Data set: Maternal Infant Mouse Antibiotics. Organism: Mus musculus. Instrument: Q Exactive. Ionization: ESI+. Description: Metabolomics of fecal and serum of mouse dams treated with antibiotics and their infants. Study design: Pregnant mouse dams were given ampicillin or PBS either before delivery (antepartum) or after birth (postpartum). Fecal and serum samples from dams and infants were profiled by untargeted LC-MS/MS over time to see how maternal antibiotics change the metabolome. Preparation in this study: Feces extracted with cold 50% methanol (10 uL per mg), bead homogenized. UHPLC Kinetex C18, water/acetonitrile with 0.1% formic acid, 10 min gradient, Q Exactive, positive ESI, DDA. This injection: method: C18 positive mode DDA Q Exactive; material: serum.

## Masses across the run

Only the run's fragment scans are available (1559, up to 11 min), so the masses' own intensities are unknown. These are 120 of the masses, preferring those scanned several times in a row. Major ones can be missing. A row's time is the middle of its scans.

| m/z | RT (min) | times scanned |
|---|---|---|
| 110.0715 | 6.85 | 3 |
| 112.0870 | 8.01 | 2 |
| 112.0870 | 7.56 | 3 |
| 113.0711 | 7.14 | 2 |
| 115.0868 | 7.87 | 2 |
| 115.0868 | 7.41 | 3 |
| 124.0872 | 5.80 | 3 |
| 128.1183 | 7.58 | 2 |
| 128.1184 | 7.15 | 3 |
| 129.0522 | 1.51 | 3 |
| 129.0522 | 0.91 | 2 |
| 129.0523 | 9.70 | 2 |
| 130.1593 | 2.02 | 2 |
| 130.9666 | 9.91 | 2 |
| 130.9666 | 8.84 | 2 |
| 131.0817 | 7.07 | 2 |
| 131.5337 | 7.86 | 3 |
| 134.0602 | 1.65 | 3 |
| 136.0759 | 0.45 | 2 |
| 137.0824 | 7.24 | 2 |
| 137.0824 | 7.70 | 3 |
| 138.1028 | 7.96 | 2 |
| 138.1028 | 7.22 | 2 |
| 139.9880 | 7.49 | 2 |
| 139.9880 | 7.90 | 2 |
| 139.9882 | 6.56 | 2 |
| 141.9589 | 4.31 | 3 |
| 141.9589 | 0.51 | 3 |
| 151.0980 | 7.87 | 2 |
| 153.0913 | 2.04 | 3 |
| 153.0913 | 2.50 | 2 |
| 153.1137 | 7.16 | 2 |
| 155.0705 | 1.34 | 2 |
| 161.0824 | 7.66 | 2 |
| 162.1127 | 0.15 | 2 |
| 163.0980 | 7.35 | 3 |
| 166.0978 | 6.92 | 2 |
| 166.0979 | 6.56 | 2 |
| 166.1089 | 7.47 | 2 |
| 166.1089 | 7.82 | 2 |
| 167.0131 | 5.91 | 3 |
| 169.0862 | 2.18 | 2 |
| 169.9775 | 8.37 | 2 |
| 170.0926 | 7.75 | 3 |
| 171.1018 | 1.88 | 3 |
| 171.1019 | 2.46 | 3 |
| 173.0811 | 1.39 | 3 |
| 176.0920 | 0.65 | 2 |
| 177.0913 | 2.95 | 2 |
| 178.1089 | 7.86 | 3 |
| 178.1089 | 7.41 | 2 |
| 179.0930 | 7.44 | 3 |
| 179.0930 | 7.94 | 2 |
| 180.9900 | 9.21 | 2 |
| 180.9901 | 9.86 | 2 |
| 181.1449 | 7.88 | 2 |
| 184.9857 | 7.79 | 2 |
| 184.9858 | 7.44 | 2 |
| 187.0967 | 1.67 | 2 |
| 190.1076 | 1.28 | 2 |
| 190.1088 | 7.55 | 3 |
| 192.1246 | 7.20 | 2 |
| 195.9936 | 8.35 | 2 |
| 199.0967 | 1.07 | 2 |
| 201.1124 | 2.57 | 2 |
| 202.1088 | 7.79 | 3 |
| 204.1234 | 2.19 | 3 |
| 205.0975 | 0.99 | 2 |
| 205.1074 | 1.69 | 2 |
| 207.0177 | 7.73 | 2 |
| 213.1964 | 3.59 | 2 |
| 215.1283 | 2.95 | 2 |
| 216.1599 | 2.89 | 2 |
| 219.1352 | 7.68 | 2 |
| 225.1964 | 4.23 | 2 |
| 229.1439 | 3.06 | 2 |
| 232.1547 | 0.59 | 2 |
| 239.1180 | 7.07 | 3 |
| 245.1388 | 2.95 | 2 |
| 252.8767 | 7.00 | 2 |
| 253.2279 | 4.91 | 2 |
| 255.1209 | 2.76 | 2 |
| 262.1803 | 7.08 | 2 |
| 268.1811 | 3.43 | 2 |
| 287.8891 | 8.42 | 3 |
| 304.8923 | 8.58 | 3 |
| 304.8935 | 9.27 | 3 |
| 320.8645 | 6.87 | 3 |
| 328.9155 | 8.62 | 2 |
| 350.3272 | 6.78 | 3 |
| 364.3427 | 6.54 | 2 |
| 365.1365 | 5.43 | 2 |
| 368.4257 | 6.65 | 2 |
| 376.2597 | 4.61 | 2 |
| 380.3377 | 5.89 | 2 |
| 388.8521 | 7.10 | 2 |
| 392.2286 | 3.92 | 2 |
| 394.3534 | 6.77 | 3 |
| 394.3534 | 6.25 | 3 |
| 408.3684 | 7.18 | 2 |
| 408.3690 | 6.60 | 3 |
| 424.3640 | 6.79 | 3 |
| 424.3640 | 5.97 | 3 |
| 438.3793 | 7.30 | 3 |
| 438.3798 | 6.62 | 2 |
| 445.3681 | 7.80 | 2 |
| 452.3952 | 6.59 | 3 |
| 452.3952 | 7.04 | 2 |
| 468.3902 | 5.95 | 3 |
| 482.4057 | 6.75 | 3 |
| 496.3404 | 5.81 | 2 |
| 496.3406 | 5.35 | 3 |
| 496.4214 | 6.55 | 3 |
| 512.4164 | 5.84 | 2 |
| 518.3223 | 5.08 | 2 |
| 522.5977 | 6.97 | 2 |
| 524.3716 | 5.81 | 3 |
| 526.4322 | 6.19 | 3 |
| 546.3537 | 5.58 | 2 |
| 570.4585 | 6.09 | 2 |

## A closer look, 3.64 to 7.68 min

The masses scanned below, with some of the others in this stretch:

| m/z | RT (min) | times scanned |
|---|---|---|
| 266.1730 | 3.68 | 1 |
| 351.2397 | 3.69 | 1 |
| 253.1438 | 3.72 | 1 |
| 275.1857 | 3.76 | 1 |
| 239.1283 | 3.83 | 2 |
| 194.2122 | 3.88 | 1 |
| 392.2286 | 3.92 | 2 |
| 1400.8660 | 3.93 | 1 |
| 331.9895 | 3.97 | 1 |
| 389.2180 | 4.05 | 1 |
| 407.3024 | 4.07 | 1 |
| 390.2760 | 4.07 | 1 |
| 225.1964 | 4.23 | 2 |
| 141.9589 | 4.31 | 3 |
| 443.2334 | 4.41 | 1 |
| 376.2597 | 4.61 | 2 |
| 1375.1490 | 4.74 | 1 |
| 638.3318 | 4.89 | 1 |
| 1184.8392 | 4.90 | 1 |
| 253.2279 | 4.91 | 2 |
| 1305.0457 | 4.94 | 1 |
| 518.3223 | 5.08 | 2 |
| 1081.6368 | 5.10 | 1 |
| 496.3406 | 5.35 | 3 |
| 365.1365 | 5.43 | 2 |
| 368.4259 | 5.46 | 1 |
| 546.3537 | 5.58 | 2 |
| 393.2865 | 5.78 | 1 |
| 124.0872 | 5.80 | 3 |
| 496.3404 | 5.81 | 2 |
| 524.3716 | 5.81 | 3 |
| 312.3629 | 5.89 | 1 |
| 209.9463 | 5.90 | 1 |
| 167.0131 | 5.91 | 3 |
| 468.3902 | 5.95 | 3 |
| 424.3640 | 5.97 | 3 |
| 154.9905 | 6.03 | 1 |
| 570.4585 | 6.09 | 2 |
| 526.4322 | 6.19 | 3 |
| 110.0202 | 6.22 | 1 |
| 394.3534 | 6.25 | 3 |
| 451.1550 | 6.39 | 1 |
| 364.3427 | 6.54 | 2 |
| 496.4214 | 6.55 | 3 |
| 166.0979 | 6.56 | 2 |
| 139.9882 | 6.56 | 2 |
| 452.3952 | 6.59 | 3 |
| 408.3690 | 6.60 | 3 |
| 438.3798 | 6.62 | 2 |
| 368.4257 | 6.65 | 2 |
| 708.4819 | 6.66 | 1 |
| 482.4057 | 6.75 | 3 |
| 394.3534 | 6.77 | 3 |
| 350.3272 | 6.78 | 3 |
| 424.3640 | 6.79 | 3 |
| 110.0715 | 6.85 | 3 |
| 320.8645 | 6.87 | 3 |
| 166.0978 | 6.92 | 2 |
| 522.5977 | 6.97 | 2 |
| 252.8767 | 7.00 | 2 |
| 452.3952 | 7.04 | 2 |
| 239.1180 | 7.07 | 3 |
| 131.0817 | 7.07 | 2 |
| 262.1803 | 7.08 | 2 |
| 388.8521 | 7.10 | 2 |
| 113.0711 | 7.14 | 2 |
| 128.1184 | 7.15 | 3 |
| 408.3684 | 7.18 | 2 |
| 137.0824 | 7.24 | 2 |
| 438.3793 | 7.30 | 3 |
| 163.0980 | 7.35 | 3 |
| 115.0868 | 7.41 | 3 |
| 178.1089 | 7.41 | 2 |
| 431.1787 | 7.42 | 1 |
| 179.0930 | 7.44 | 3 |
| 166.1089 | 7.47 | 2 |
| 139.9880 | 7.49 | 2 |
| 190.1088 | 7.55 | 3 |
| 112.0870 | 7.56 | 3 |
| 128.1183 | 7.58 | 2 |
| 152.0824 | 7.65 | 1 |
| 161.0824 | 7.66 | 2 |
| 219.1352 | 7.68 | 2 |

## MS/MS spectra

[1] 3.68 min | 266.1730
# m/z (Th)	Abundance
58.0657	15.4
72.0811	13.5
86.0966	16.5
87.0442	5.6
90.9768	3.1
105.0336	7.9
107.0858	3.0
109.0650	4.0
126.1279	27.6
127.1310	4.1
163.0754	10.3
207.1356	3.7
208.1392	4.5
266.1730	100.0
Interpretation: Composition C13H25NNaO3+; not identified further. This ion alone may not settle the call. Estimated probability 0.97.
Annotated peaks: m/z 266.1730 C13H25NNaO3+ (precursor); m/z 207.1356 C11H20NaO2+ (C2H5NO lost); m/z 126.1279 C8H16N+ (C5H9NaO3 lost); m/z 109.0650 C7H9O+; m/z 107.0858 C8H11+; m/z 105.0336 C7H5O+; m/z 87.0442 C4H7O2+ (C9H18NNaO lost); m/z 86.0966 C5H12N+ (C8H13NaO3 lost); m/z 72.0811 C4H10N+ (C9H15NaO3 lost); m/z 58.0657 C3H8N+

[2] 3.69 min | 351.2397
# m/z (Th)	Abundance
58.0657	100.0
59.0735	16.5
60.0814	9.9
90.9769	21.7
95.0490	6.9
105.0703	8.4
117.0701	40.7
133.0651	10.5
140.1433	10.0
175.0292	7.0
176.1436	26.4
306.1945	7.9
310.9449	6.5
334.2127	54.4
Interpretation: Formula C18H30N4O3 ([M+H]+), rings plus double bonds: 6. No structure assigned.
Annotated peaks: m/z 334.2127 C18H28N3O3+ (NH3 lost); m/z 176.1436 C12H18N+ (C6H13N3O3 lost); m/z 140.1433 C9H18N+; m/z 133.0651 C9H9O+; m/z 117.0701 C9H9+; m/z 105.0703 C8H9+; m/z 95.0490 C6H7O+; m/z 60.0814 C3H10N+; m/z 58.0657 C3H8N+

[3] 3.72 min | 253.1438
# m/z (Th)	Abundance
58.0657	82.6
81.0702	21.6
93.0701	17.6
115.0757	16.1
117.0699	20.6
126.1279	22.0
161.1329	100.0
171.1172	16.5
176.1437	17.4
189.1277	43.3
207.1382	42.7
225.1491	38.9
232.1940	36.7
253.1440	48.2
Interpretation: Composition C14H21O4+; not identified further. Estimated probability 1.00.
Annotated peaks: m/z 253.1440 C14H21O4+ (precursor); m/z 225.1491 C13H21O3+ (CO lost); m/z 207.1382 C13H19O2+ (CH2O2 lost); m/z 189.1277 C13H17O+ (CH2O2 + H2O lost); m/z 171.1172 C13H15+; m/z 161.1329 C12H17+ (C2H4O4 lost); m/z 117.0699 C9H9+ (C5H12O4 lost); m/z 115.0757 C6H11O2+ (C8H10O2 lost); m/z 93.0701 C7H9+ (C7H12O4 lost); m/z 81.0702 C6H9+ (C8H12O4 lost)

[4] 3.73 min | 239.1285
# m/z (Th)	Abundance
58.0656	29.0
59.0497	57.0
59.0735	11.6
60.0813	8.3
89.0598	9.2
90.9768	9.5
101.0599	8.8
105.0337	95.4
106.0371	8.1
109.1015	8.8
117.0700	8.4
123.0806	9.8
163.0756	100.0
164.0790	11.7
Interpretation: Composition C13H19O4+; not identified further. May be an in-source fragment. Estimated probability 0.97.
Annotated peaks: m/z 163.0756 C10H11O2+ (C3H8O2 lost); m/z 123.0806 C8H11O+ (C5H8O3 lost); m/z 117.0700 C9H9+ (C4H10O4 lost); m/z 109.1015 C8H13+ (C5H6O4 lost); m/z 105.0337 C7H5O+ (C6H14O3 lost); m/z 101.0599 C5H9O2+ (C8H10O2 lost); m/z 89.0598 C4H9O2+ (C9H10O2 lost); m/z 59.0497 C3H7O+ (C10H12O3 lost)

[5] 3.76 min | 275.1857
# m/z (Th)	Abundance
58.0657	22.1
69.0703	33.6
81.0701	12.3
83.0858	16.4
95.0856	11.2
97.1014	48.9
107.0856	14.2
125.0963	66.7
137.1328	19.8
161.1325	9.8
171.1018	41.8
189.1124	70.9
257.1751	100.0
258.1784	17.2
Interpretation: Likely formula C14H26O5 ([M+H]+, ion C14H27O5+). Estimated probability 0.97.
Annotated peaks: m/z 257.1751 C14H25O4+ (H2O lost); m/z 189.1124 C9H17O4+ (C5H10O lost); m/z 171.1018 C9H15O3+ (C5H12O2 lost); m/z 161.1325 C12H17+; m/z 137.1328 C10H17+ (C4H10O5 lost); m/z 125.0963 C8H13O+ (C6H14O4 lost); m/z 107.0856 C8H11+; m/z 97.1014 C7H13+ (C7H14O5 lost); m/z 95.0856 C7H11+ (C7H16O5 lost); m/z 83.0858 C6H11+ (C8H16O5 lost); m/z 81.0701 C6H9+ (C8H18O5 lost); m/z 69.0703 C5H9+

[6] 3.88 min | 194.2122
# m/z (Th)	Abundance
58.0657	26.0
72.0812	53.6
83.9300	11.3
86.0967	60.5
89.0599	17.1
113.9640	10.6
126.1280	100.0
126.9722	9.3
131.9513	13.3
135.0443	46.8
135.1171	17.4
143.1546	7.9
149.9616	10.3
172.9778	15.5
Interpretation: No confident formula. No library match.

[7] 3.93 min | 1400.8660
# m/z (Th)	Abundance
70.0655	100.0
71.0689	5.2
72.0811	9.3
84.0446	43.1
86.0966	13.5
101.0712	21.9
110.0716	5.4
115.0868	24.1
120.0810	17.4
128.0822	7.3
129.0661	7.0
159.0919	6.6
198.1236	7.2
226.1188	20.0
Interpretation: By mass alone: 159.0919 C10H11N2+, 129.0661 C5H9N2O2+, 128.0822 C5H10N3O+, 120.0810 C8H10N+, 115.0868 C5H11N2O+, 110.0716 C5H8N3+, 101.0712 C4H9N2O+, 86.0966 C5H12N+, 84.0446 C4H6NO+, 72.0811 C4H10N+, 70.0655 C4H8N+. No confident formula. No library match.

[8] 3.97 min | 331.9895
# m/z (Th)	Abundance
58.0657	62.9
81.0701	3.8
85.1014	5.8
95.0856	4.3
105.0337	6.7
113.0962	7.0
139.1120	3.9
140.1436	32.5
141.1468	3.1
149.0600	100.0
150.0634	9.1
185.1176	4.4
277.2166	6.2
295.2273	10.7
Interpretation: By mass alone: 113.0962 C7H13O+, 85.1014 C6H13+, 58.0657 C3H8N+. No confident formula. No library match.

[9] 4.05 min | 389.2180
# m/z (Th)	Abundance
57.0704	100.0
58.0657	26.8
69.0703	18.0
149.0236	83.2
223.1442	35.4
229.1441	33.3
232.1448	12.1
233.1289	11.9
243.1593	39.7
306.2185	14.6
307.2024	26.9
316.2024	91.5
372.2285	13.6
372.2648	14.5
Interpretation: Likely formula C19H32O8 ([M+H]+, ion C19H33O8+). This scan alone may not settle the call. Estimated probability 0.89.
Annotated peaks: m/z 243.1593 C13H23O4+ (C6H10O4 lost); m/z 229.1441 C12H21O4+ (C7H12O4 lost); m/z 149.0236 C8H5O3+; m/z 69.0703 C5H9+; m/z 57.0704 C4H9+

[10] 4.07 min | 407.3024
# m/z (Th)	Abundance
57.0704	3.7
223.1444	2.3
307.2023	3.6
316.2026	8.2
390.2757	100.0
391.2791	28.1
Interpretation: Likely formula C22H35N3O3 ([M+NH4]+, ion C22H39N4O3+). Estimated probability 0.85. Likely class: Benzene and substituted derivatives.
Annotated peaks: m/z 390.2757 C22H36N3O3+ (NH3 lost)

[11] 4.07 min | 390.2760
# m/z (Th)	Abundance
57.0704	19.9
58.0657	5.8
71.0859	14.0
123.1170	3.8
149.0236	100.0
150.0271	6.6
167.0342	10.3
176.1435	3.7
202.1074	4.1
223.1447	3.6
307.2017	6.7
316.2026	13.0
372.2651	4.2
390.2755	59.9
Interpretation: Comes out with scan 10, and the two masses fit one molecule, C22H35N3O3, as [M+NH4]+ there and [M+H]+ here. That would make the ion C22H36N3O3+.
Annotated peaks: m/z 390.2755 C22H36N3O3+ (precursor); m/z 372.2651 C22H34N3O2+ (H2O lost); m/z 316.2026 C18H26N3O2+ (C4H10O lost); m/z 307.2017 C17H27N2O3+ (C5H9N lost); m/z 149.0236 C8H5O3+; m/z 71.0859 C5H11+; m/z 58.0657 C3H8N+; m/z 57.0704 C4H9+

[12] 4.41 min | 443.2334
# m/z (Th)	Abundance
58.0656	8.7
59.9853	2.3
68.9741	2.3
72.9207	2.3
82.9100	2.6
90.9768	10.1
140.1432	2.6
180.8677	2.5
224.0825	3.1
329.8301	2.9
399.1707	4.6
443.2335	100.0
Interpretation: Best ion formula, uncertain: C28H31N2O3+.

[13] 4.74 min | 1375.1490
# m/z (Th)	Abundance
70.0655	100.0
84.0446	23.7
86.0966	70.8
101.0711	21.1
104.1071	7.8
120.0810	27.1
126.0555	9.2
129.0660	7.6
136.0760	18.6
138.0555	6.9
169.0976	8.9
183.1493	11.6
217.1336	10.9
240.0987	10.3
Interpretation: By mass alone: 169.0976 C8H13N2O2+, 138.0555 C7H8NO2+, 136.0760 C8H10NO+, 129.0660 C5H9N2O2+, 126.0555 C6H8NO2+, 120.0810 C8H10N+, 104.1071 C5H14NO+, 101.0711 C4H9N2O+, 86.0966 C5H12N+, 84.0446 C4H6NO+, 70.0655 C4H8N+. No confident formula. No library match.

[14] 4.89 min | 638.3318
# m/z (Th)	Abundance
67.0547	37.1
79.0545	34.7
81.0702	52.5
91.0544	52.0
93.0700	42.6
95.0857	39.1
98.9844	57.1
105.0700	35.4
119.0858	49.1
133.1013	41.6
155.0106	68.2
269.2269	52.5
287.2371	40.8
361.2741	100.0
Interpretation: Composition C29H53NO12P+; not identified further. Estimated probability 0.99.
Annotated peaks: m/z 361.2741 C23H37O3+; m/z 287.2371 C20H31O+; m/z 269.2269 C20H29+; m/z 155.0106 C3H8O5P+; m/z 133.1013 C10H13+; m/z 119.0858 C9H11+; m/z 105.0700 C8H9+; m/z 98.9844 H4O4P+; m/z 95.0857 C7H11+; m/z 93.0700 C7H9+; m/z 91.0544 C7H7+; m/z 81.0702 C6H9+; m/z 79.0545 C6H7+; m/z 67.0547 C5H7+

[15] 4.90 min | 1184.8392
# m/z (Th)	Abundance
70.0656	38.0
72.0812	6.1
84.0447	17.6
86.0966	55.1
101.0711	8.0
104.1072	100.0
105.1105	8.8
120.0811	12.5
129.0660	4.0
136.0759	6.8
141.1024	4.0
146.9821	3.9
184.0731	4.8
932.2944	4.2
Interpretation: [M+H]+ of C62H109N11O11; a weak lead is CC=CCC(C)C=C1C(=O)NC(CC)C(=O)N(C)CC(=O)N(C)C(CC(C)C)C(=O)NC(C(C)C)C(=O)N(C)C(CC(C)C)C(=O)NC(C)C(=O)NC(C)C(=O)N(C)C(CC(C)C)C(=O)N(C)C(CC(C)C)C(=O)N(C)C(C(C)C)C(=O)N1C or something close to it. Estimated probability 0.52.
Annotated peaks: m/z 141.1024 C7H13N2O+; m/z 136.0759 C8H10NO+; m/z 120.0811 C8H10N+; m/z 104.1072 C5H14NO+; m/z 101.0711 C4H9N2O+; m/z 86.0966 C5H12N+; m/z 84.0447 C4H6NO+; m/z 72.0812 C4H10N+; m/z 70.0656 C4H8N+

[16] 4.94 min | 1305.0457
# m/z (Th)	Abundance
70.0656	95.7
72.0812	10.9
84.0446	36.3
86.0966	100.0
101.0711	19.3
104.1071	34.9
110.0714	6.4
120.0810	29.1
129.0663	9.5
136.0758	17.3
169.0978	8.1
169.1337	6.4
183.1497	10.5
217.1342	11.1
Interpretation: By mass alone: 169.1337 C9H17N2O+, 169.0978 C8H13N2O2+, 136.0758 C8H10NO+, 129.0663 C5H9N2O2+, 120.0810 C8H10N+, 110.0714 C5H8N3+, 104.1071 C5H14NO+, 101.0711 C4H9N2O+, 86.0966 C5H12N+, 84.0446 C4H6NO+, 72.0812 C4H10N+, 70.0656 C4H8N+. No confident formula. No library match.

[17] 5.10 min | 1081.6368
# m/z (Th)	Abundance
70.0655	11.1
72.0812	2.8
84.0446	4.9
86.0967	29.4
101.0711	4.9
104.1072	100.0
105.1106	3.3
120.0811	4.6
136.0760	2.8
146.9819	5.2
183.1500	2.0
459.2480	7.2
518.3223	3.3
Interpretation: By mass alone: 104.1072 C5H14NO+, 86.0967 C5H12N+, 70.0655 C4H8N+. No confident formula. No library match.

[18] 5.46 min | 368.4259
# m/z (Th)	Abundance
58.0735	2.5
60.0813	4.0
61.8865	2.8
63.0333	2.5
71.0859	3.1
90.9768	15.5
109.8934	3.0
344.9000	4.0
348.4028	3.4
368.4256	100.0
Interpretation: By mass alone: 71.0859 C5H11+, 60.0813 C3H10N+. No confident formula. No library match.

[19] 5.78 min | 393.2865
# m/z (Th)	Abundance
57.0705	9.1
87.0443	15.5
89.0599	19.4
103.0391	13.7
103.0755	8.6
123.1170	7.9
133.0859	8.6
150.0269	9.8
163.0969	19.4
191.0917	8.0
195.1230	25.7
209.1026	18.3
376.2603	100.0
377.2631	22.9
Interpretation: Best ion formula, uncertain: C21H37N4O3+. This spectrum alone may not be enough to confirm it. Estimated probability 0.68.
Annotated peaks: m/z 376.2603 C21H34N3O3+ (NH3 lost); m/z 123.1170 C9H15+; m/z 103.0755 C5H11O2+; m/z 103.0391 C4H7O3+; m/z 87.0443 C4H7O2+; m/z 57.0705 C4H9+
Possible structures for C21H33N3O3 [M+NH4]+ (probability): CC(C)(C)C(=O)Nc1cc(NC(=O)C(C)(C)C)cc(NC(=O)C(C)(C)C)c1 (0.43); something else (0.57)

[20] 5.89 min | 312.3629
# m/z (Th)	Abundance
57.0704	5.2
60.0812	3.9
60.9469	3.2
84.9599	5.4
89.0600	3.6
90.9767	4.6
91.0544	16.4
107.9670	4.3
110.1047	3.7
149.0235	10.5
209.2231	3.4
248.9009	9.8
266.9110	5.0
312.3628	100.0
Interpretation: By mass alone: 91.0544 C7H7+, 89.0600 C4H9O2+, 60.0812 C3H10N+, 57.0704 C4H9+. No confident formula. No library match.

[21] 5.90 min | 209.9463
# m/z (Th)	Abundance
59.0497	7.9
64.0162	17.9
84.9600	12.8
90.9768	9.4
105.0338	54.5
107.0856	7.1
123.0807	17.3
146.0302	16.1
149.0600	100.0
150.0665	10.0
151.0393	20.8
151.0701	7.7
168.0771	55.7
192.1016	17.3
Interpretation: No confident formula. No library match.

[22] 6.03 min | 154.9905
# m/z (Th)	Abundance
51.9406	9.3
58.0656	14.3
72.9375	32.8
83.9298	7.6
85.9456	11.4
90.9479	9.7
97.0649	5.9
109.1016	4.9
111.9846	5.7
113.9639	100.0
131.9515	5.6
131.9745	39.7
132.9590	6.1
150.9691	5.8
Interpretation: Likely inorganic or metal-containing ion. Estimated probability 0.80.

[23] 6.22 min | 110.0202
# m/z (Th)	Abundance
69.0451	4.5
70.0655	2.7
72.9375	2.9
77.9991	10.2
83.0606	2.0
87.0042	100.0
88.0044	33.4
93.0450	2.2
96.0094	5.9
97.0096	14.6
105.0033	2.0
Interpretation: Likely inorganic or metal-containing ion. This scan alone may not settle the call. Estimated probability 0.89.

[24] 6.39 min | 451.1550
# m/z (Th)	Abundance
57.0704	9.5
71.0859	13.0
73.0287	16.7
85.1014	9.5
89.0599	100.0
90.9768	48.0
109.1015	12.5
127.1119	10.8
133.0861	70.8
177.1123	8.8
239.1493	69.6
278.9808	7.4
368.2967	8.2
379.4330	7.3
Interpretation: By mass alone: 133.0861 C6H13O3+, 127.1119 C8H15O+, 109.1015 C8H13+, 89.0599 C4H9O2+, 85.1014 C6H13+, 73.0287 C3H5O2+, 71.0859 C5H11+, 57.0704 C4H9+. No confident formula. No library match.

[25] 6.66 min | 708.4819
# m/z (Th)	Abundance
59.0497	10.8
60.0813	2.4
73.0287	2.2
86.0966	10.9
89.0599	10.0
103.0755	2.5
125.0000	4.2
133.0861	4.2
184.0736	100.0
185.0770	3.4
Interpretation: Composition C36H71NO10P+; not identified further. Estimated probability 0.97.
Annotated peaks: m/z 184.0736 C5H15NO4P+; m/z 125.0000 C2H6O4P+; m/z 86.0966 C5H12N+; m/z 59.0497 C3H7O+

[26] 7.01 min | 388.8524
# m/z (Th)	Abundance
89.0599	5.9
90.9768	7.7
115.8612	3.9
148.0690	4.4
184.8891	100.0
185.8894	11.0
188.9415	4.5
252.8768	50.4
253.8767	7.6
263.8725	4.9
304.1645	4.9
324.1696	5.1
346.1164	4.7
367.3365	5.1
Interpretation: Likely inorganic or metal-containing ion. Estimated probability 0.80.

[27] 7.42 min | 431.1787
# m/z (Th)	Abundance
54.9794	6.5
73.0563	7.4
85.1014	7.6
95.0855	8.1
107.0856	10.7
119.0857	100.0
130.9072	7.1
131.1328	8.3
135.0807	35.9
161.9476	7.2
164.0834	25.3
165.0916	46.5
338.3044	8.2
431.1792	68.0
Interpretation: By mass alone: 165.0916 C10H13O2+, 135.0807 C9H11O+, 119.0857 C9H11+, 107.0856 C8H11+, 95.0855 C7H11+, 85.1014 C6H13+. Tentative formulas, best first: C20H28N2NaO7+ 0.09. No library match.

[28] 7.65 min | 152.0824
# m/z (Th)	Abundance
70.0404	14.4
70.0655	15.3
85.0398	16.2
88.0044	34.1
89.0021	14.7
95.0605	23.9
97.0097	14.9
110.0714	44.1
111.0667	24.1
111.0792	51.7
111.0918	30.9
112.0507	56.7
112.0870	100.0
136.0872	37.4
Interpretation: Composition C7H10N3O+; not identified further. Estimated probability 0.99.
Annotated peaks: m/z 112.0507 C4H6N3O+ (C3H4 lost); m/z 110.0714 C5H8N3+ (C2H2O lost); m/z 95.0605 C5H7N2+ (C2H3NO lost); m/z 85.0398 C3H5N2O+ (C4H5N lost); m/z 70.0655 C4H8N+ (C3H2N2O lost)

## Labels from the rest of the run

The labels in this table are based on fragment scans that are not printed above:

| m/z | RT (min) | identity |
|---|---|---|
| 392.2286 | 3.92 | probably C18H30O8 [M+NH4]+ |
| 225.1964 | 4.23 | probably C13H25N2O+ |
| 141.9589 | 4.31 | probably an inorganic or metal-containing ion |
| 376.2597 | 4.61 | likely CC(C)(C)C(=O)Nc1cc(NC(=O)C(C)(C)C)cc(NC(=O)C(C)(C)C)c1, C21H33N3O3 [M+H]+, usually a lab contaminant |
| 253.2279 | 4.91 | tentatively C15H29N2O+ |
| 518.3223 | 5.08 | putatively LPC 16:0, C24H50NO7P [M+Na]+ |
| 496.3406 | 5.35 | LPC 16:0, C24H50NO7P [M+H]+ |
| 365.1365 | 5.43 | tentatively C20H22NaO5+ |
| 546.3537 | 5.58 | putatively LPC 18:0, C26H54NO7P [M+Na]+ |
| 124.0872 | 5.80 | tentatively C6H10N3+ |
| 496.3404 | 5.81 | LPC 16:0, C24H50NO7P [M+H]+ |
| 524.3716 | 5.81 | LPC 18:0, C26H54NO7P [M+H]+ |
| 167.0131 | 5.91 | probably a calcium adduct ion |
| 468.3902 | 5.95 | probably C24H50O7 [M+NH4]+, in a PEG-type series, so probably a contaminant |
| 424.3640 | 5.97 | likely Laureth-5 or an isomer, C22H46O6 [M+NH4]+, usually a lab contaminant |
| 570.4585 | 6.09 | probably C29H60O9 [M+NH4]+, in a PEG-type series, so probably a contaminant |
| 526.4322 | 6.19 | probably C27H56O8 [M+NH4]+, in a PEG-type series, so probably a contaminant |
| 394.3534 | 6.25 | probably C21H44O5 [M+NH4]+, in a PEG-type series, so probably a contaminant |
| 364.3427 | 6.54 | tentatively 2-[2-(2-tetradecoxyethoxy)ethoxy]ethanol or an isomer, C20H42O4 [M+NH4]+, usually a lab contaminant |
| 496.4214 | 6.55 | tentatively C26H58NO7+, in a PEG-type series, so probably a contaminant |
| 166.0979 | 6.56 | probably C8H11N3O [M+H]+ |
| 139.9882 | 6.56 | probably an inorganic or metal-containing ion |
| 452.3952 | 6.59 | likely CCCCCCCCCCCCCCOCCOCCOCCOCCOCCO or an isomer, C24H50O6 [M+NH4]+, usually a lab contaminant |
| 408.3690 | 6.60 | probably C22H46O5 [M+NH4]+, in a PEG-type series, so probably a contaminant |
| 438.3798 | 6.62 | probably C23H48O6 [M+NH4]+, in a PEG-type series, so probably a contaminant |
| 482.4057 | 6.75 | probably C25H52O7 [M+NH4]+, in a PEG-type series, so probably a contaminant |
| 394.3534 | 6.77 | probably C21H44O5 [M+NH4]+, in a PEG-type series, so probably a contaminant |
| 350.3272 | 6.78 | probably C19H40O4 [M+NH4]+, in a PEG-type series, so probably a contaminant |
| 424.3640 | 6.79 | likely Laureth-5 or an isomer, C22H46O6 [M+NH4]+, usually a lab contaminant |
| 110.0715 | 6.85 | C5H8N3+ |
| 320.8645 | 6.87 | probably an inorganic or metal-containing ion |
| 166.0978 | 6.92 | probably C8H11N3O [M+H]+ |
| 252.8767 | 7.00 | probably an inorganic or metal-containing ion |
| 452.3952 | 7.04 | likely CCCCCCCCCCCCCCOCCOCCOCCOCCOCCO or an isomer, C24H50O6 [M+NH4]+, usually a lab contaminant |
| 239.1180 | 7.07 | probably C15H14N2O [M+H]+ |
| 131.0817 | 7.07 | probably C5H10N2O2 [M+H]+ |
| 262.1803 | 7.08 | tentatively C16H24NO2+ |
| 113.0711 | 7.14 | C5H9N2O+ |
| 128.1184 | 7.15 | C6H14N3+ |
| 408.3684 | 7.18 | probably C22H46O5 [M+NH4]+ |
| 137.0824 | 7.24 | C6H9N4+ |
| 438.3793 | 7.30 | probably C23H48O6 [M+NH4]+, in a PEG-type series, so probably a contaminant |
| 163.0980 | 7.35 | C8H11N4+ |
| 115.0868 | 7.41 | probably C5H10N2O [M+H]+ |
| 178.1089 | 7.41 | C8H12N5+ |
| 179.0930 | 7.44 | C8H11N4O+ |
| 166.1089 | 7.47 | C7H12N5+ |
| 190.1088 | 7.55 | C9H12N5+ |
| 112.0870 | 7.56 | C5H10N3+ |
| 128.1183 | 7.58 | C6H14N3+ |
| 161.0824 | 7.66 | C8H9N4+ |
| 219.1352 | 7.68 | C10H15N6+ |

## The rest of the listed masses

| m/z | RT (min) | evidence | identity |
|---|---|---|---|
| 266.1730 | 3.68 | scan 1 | probably C13H25NNaO3+ |
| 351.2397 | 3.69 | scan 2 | probably C18H30N4O3 [M+H]+ |
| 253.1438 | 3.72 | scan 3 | C14H21O4+ |
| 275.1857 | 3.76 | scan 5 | probably C14H26O5 [M+H]+ |
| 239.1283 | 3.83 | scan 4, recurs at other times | C13H19O4+ (perhaps background, or a peak's tail) |
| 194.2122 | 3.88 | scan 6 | unknown |
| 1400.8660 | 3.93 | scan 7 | unknown |
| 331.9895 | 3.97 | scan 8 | unknown |
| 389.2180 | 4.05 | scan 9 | probably C19H32O8 [M+H]+ |
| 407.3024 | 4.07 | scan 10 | probably C22H35N3O3 [M+NH4]+ |
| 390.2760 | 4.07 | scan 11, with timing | probably [M+H]+ of the molecule that gives 407.3024 (C22H35N3O3) |
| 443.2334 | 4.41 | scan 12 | tentatively C28H31N2O3+ |
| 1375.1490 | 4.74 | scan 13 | unknown |
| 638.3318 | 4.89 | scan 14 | C29H53NO12P+ |
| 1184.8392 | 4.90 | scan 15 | tentatively CC=CCC(C)C=C1C(=O)NC(CC)C(=O)N(C)CC(=O)N(C)C(CC(C)C)C(=O)NC(C(C)C)C(=O)N(C)C(CC(C)C)C(=O)NC(C)C(=O)NC(C)C(=O)N(C)C(CC(C)C)C(=O)N(C)C(CC(C)C)C(=O)N(C)C(C(C)C)C(=O)N1C or an isomer, C62H109N11O11 [M+H]+ |
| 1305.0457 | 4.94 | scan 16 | unknown |
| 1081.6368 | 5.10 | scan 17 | unknown |
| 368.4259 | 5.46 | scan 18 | unknown |
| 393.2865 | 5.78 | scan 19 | tentatively C21H37N4O3+ |
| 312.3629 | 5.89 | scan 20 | unknown |
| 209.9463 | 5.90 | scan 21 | unknown |
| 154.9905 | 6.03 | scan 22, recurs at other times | probably an inorganic or metal-containing ion (perhaps background, or a peak's tail) |
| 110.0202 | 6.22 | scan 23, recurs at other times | probably an inorganic or metal-containing ion (perhaps background, or a peak's tail) |
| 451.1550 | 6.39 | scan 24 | unknown |
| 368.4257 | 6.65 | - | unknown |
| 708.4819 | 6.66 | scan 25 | C36H71NO10P+ |
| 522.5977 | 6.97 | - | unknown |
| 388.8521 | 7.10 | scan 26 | probably an inorganic or metal-containing ion |
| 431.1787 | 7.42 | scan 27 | unknown |
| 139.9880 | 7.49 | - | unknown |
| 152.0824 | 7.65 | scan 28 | C7H10N3O+ |

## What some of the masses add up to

- At 4.07 min, 2 masses probably come from one molecule, C22H35N3O3: 407.3024 [M+NH4]+ and 390.2760 [M+H]+.